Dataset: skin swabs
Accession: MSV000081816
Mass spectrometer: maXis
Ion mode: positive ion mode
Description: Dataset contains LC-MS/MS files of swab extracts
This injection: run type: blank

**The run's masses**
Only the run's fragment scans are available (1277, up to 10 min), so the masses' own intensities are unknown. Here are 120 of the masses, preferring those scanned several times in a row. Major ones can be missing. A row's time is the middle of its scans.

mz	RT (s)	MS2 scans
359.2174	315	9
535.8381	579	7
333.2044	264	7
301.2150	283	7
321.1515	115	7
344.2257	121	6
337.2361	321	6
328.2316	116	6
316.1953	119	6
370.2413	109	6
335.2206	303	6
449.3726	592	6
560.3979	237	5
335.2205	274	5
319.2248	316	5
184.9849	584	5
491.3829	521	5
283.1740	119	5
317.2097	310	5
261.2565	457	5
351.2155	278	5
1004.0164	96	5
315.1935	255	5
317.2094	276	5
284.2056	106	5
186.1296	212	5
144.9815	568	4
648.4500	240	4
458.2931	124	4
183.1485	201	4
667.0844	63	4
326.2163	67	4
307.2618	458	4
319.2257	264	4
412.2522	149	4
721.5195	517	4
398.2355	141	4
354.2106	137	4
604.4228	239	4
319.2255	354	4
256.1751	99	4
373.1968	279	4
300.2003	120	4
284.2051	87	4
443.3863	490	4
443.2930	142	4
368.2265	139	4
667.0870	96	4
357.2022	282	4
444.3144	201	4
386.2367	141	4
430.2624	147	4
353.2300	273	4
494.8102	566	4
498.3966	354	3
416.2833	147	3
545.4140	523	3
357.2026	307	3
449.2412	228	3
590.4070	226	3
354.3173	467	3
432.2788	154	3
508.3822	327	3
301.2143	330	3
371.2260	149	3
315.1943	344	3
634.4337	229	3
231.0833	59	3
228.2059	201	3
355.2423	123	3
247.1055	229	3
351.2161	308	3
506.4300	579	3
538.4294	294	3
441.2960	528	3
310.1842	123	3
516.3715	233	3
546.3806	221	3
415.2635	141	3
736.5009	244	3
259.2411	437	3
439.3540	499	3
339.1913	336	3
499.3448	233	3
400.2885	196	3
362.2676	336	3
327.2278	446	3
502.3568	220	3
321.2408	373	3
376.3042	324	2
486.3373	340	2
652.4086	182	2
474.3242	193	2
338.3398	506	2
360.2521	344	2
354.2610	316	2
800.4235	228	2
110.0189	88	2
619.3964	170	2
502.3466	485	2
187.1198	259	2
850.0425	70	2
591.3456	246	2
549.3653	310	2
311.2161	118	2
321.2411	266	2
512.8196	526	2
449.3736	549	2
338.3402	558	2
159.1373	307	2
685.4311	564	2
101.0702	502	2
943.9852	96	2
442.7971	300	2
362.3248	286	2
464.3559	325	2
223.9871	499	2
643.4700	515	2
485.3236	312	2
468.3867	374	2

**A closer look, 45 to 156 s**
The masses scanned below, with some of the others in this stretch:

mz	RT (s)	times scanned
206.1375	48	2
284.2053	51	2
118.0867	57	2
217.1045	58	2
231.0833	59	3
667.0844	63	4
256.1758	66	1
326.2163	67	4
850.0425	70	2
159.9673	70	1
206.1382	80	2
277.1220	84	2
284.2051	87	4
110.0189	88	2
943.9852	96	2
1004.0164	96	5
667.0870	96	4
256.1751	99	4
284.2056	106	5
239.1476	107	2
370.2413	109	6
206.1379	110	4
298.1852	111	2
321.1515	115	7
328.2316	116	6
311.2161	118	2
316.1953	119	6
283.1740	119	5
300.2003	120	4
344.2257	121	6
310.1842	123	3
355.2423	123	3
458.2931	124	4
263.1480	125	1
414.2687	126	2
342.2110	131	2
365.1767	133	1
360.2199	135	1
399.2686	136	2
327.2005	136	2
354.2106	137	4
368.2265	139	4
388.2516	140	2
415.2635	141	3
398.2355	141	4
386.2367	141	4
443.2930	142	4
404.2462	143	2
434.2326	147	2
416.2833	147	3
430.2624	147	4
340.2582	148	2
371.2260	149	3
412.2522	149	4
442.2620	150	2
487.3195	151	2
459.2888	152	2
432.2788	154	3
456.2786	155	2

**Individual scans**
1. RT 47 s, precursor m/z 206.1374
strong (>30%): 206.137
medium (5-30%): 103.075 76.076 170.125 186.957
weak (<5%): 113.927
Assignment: Tentatively Dexpanthenol, CC(C)(CO)C(O)C(=O)NCCCO or a related isomer (C9H19NO4, [M+H]+).
Candidates for C9H19NO4 [M+H]+, with the chance of each:
Dexpanthenol, CC(C)(CO)C(O)C(=O)NCCCO (0.47)
other (0.53)
Peaks:
m/z 206.137 C9H20NO4+ (precursor)
m/z 103.075 C5H11O2+
m/z 76.076 C3H10NO+

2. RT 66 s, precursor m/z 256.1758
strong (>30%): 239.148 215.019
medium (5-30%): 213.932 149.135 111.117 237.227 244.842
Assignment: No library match. No confident formula. Neutral losses: NH3 to 239.148. Fragments with one fitting formula: 111.117 C8H15+.

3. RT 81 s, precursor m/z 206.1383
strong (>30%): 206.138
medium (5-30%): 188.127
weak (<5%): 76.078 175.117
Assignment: Tentatively Dexpanthenol, CC(C)(CO)C(O)C(=O)NCCCO (C9H19NO4, [M+H]+).
Candidates for C9H19NO4 [M+H]+, with the chance of each:
Dexpanthenol, CC(C)(CO)C(O)C(=O)NCCCO (0.67)
2-(hydroxymethyl)-6-propylpiperidine-3,4,5-triol, CCCC1NC(CO)C(O)C(O)C1O (0.04)
other (0.29)
Peaks:
m/z 206.138 C9H20NO4+ (precursor)
m/z 188.127 C9H18NO3+

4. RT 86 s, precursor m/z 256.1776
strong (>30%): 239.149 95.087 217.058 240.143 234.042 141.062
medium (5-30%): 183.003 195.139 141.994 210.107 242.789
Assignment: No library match. No confident formula. Neutral losses: NH3 to 239.149. Fragments with one fitting formula: 95.087 C7H11+.

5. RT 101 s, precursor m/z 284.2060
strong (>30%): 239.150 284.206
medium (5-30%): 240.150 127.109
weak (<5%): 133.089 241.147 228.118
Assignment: C12H30NO6+; most likely C12H26O6 as [M+NH4]+. No structure assigned. A better scan would help confirm this.
Candidates for C12H26O6 [M+NH4]+, with the chance of each:
3,6,9,12,15-Pentaoxaheptadecan-1-ol, CCOCCOCCOCCOCCOCCO (0.44)
other (0.56)
Peaks:
m/z 284.206 C12H30NO6+ (precursor)
m/z 239.150 C10H23O6+

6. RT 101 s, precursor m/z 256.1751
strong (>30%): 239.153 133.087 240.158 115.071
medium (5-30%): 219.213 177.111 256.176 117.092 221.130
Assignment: Ion formula C10H26NO6+; adduct and structure open. A better scan would help confirm this. Much of the strong signal is not assigned to this ion.

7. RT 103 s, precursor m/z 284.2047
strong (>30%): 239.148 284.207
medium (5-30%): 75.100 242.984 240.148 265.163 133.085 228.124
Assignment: C12H30NO6+; most likely C12H26O6 as [M+NH4]+. No structure assigned. A better scan would help confirm this.
Candidates for C12H26O6 [M+NH4]+, with the chance of each:
3,6,9,12,15-Pentaoxaheptadecan-1-ol, CCOCCOCCOCCOCCOCCO (0.44)
other (0.56)
Peaks:
m/z 284.207 C12H30NO6+ (precursor)
m/z 239.148 C10H23O6+
m/z 133.085 C6H13O3+

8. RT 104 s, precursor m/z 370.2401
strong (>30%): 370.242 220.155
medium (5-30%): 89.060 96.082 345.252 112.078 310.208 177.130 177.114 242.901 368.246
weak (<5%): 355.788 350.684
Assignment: Tentative composition C16H36NO8+. A better scan would help confirm this.

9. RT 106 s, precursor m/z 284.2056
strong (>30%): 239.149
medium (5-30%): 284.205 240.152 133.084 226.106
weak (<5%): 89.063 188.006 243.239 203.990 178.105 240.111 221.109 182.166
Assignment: C12H30NO6+; most likely C12H26O6 as [M+NH4]+. No structure assigned. Class: Organooxygen compounds. A better scan would help confirm this.
Candidates for C12H26O6 [M+NH4]+, with the chance of each:
3,6,9,12,15-Pentaoxaheptadecan-1-ol, CCOCCOCCOCCOCCOCCO (0.49)
other (0.51)
Peaks:
m/z 284.205 C12H30NO6+ (precursor)
m/z 239.149 C10H23O6+

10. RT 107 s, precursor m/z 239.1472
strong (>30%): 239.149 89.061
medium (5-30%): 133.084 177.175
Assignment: [M+H]+ of C10H22O6, probably pentaethylene glycol, OCCOCCOCCOCCOCCO. A better scan would help confirm this.
Candidates for C10H22O6 [M+H]+, with the chance of each:
pentaethylene glycol, OCCOCCOCCOCCOCCO (0.83)
other (0.17)
Peaks:
m/z 239.149 C10H23O6+ (precursor)
m/z 89.061 C4H9O2+

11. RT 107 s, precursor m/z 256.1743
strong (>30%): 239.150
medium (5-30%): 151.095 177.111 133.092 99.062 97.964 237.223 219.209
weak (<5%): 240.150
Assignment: [M+NH4]+ of C10H22O6, probably pentaethylene glycol, OCCOCCOCCOCCOCCO. A better scan would help confirm this.
Candidates for C10H22O6 [M+NH4]+, with the chance of each:
pentaethylene glycol, OCCOCCOCCOCCOCCO (0.81)
other (0.19)
Peaks:
m/z 239.150 C10H23O6+
m/z 177.111 C8H17O4+
m/z 151.095 C6H15O4+

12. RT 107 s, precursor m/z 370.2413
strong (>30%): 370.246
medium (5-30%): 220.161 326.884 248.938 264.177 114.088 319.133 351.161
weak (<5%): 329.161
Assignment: Tentative composition C16H36NO8+. A better scan would help confirm this.

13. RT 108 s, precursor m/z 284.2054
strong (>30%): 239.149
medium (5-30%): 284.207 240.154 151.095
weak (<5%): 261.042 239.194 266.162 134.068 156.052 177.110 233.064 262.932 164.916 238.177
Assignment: C12H30NO6+; most likely C12H26O6 as [M+NH4]+. No structure assigned. A better scan would help confirm this.
Candidates for C12H26O6 [M+NH4]+, with the chance of each:
3,6,9,12,15-Pentaoxaheptadecan-1-ol, CCOCCOCCOCCOCCOCCO (0.49)
other (0.51)
Peaks:
m/z 284.207 C12H30NO6+ (precursor)
m/z 239.149 C10H23O6+
m/z 151.095 C6H15O4+

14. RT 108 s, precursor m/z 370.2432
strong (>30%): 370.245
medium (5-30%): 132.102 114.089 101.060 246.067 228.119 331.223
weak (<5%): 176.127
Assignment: C16H36NO8+; most likely C16H35NO8 as [M+H]+. No structure assigned. A better scan would help confirm this.
Candidates for C16H35NO8 [M+H]+, with the chance of each:
OCCOCCOCCNCCOCCOCCOCCOCCO (0.25)
OCCOCCOCCN(CCOCCO)CCOCCOCCO (0.15)
OCCOCCNCCOCCOCCOCCOCCOCCO (0.06)
other (0.54)
Peaks:
m/z 370.245 C16H36NO8+ (precursor)
m/z 176.127 C8H18NO3+
m/z 132.102 C6H14NO2+
m/z 114.089 C6H12NO+
m/z 101.060 C5H9O2+

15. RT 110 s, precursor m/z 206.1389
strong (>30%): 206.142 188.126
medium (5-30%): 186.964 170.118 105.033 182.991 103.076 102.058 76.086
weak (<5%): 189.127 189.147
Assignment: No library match. No confident formula. Neutral losses: 2 H2O to 170.118. Fragments with one fitting formula: 76.086 C2H10N3+.

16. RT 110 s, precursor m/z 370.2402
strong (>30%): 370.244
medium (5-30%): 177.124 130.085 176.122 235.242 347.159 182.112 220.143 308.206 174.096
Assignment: Ion formula C16H36NO8+; adduct and structure open. A better scan would help confirm this.

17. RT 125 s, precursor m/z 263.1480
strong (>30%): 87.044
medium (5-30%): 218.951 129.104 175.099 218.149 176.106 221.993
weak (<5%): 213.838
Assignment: Tentative composition C12H23O6+.
Peaks:
m/z 87.044 C4H7O2+

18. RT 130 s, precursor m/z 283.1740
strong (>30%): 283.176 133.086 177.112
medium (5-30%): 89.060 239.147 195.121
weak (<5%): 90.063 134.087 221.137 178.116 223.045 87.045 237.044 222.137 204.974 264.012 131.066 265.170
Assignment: [M+H]+, C12H26O7, OCCOCCOCCOCCOCCOCCO, Hexaethylene glycol [level 2].
Peaks:
m/z 283.176 C12H27O7+ (precursor)
m/z 239.147 C10H23O6+
m/z 195.121 C8H19O5+
m/z 177.112 C8H17O4+
m/z 133.086 C6H13O3+
m/z 89.060 C4H9O2+
m/z 87.045 C4H7O2+

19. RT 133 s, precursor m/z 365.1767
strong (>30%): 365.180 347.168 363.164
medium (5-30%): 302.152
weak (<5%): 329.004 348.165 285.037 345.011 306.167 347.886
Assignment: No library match. Tentative formulas, best first: C21H22FN4O+, score 0.79; C20H29O4S+, score 0.18. The first would be C21H21FN4O as [M+H]+. Neutral losses: H2O to 347.168.

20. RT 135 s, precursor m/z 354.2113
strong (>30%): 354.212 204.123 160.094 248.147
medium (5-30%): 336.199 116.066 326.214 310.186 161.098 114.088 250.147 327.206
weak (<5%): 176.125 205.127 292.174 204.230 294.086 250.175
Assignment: C15H32NO8+; most likely C15H31NO8 as [M+H]+. No structure assigned.
Peaks:
m/z 354.212 C15H32NO8+ (precursor)
m/z 336.199 C15H30NO7+
m/z 326.214 C14H32NO7+
m/z 310.186 C13H28NO7+
m/z 292.174 C13H26NO6+
m/z 248.147 C11H22NO5+
m/z 204.123 C9H18NO4+

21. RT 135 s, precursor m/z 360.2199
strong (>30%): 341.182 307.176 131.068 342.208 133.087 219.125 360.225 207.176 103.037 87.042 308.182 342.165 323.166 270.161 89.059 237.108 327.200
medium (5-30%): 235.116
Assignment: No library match. No confident formula. Neutral losses: H2O to 342.208. Fragments with one fitting formula: 89.059 C4H9O2+, 87.042 C4H7O2+. Often a marker: 89.059 (polyethylene glycol unit); isomers are possible.

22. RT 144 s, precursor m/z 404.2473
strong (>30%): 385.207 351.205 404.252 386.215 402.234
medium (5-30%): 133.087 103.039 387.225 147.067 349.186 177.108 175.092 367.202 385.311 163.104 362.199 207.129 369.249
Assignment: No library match. No confident formula. Neutral losses: C3H6 to 362.199.

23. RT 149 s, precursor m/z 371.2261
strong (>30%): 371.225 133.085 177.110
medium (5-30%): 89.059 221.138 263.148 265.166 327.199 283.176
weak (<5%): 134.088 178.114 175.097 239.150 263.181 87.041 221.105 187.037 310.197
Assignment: Ion formula C16H35O9+; adduct and structure open.
Peaks:
m/z 371.225 C16H35O9+ (precursor)
m/z 327.199 C14H31O8+
m/z 283.176 C12H27O7+
m/z 265.166 C12H25O6+
m/z 221.138 C10H21O5+
m/z 177.110 C8H17O4+
m/z 175.097 C8H15O4+
m/z 133.085 C6H13O3+
m/z 89.059 C4H9O2+

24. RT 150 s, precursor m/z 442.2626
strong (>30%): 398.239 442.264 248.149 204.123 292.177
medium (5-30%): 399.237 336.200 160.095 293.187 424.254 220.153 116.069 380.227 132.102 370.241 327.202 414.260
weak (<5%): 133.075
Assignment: C19H40NO10+; most likely C19H39NO10 as [M+H]+. No structure assigned. A better scan would help confirm this.
Candidates for C19H39NO10 [M+H]+, with the chance of each:
O=CN(CCOCCOCCOCCO)CCOCCOCCOCCOCCO (in silico) (0.13)
other (0.87)
Peaks:
m/z 442.264 C19H40NO10+ (precursor)
m/z 424.254 C19H38NO9+
m/z 398.239 C17H36NO9+
m/z 380.227 C17H34NO8+
m/z 370.241 C16H36NO8+
m/z 336.200 C15H30NO7+
m/z 327.202 C14H31O8+
m/z 292.177 C13H26NO6+
m/z 248.149 C11H22NO5+
m/z 220.153 C10H22NO4+
m/z 204.123 C9H18NO4+
m/z 160.095 C7H14NO3+
m/z 132.102 C6H14NO2+
m/z 116.069 C5H10NO2+

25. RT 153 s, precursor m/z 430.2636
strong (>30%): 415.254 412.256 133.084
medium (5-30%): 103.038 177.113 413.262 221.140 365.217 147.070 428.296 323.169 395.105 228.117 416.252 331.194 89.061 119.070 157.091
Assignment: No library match. No confident formula. Neutral losses: H2O to 412.256. Fragments with one fitting formula: 103.038 C4H7O3+, 89.061 C4H9O2+.

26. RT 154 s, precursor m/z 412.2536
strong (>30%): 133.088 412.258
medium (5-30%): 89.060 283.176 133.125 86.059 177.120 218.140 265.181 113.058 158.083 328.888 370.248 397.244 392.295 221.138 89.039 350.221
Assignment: Tentative composition C18H38NO9+. This ion alone may not settle the call.
Peaks:
m/z 412.258 C18H38NO9+ (precursor)
m/z 350.221 C16H32NO7+
m/z 283.176 C12H27O7+
m/z 265.181 C16H25O3+
m/z 221.138 C10H21O5+
m/z 218.140 C10H20NO4+
m/z 89.060 C4H9O2+
m/z 89.039 C7H5+
m/z 86.059 C4H8NO+

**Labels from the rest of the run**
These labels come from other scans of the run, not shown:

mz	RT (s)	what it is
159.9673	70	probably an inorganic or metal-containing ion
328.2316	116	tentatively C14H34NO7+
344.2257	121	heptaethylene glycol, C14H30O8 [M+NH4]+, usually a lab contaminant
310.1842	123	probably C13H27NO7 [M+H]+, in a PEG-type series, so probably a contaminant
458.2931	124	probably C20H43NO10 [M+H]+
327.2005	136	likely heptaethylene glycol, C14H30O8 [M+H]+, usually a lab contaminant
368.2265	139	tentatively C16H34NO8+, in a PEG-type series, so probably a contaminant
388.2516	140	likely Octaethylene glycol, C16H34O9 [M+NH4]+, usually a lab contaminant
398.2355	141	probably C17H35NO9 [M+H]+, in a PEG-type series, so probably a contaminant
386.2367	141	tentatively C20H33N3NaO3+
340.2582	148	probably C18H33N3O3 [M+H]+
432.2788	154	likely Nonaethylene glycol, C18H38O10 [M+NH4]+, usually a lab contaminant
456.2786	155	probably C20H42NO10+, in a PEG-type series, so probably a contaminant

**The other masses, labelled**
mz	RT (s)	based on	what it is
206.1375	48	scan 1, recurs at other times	tentatively Dexpanthenol or an isomer, C9H19NO4 [M+H]+ (perhaps background, or a peak's tail)
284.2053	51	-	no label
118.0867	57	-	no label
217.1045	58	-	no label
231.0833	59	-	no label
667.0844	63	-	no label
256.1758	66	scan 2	no label
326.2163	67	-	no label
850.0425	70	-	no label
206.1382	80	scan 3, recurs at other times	tentatively Dexpanthenol, C9H19NO4 [M+H]+ (perhaps background, or a peak's tail)
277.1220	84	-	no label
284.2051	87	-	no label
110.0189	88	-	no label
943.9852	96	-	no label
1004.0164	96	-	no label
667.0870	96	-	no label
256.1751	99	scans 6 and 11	likely pentaethylene glycol, C10H22O6 [M+NH4]+, usually a lab contaminant
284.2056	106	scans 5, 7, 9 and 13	probably C12H26O6 [M+NH4]+
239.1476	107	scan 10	likely pentaethylene glycol, C10H22O6 [M+H]+, usually a lab contaminant
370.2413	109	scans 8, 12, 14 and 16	probably C16H35NO8 [M+H]+
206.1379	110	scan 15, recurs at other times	no label (perhaps background, or a peak's tail)
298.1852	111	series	probably a PEG-type polymer or detergent, in a series 44.026 Da apart in neutral mass
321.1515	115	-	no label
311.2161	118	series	probably a PEG-type polymer or detergent, in a series 44.026 Da apart in neutral mass
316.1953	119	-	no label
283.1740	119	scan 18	putatively Hexaethylene glycol, C12H26O7 [M+H]+, usually a lab contaminant
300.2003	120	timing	probably [M+NH4]+ of the molecule that gives 283.1740 (putatively Hexaethylene glycol), usually a lab contaminant
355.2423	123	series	probably a PEG-type polymer or detergent, in a series 44.026 Da apart in neutral mass
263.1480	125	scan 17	tentatively C12H23O6+
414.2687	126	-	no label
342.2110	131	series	probably a PEG-type polymer or detergent, in a series 44.026 Da apart in neutral mass
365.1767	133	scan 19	no label
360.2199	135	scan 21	no label
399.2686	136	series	probably a PEG-type polymer or detergent, in a series 44.026 Da apart in neutral mass
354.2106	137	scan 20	probably C15H31NO8 [M+H]+, in a PEG-type series, so probably a contaminant
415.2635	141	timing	probably [M+NH4]+ of the molecule that gives 398.2355 (C17H35NO9), in a PEG-type series, so probably a contaminant
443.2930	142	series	probably a PEG-type polymer or detergent, in a series 44.026 Da apart in neutral mass
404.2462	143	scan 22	no label
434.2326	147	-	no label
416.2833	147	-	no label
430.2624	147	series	probably a PEG-type polymer or detergent, in a series 44.026 Da apart in neutral mass
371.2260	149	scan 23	C16H35O9+, in a PEG-type series, so probably a contaminant
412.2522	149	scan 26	tentatively C18H38NO9+, in a PEG-type series, so probably a contaminant
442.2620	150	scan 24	probably C19H39NO10 [M+H]+, in a PEG-type series, so probably a contaminant
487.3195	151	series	probably a PEG-type polymer or detergent, in a series 44.026 Da apart in neutral mass
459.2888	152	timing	probably [M+NH4]+ of the molecule that gives 442.2620 (C19H39NO10), in a PEG-type series, so probably a contaminant

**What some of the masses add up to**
- At 119 s, 2 masses probably come from one molecule, putatively Hexaethylene glycol (C12H26O7), usually a lab contaminant: 283.1740 [M+H]+ and 300.2003 [M+NH4]+.
- At 141 s, 2 masses probably come from one molecule, C17H35NO9, in a PEG-type series, so probably a contaminant: 398.2355 [M+H]+ and 415.2635 [M+NH4]+.
- At 150 s, 2 masses probably come from one molecule, C19H39NO10, in a PEG-type series, so probably a contaminant: 442.2620 [M+H]+ and 459.2888 [M+NH4]+.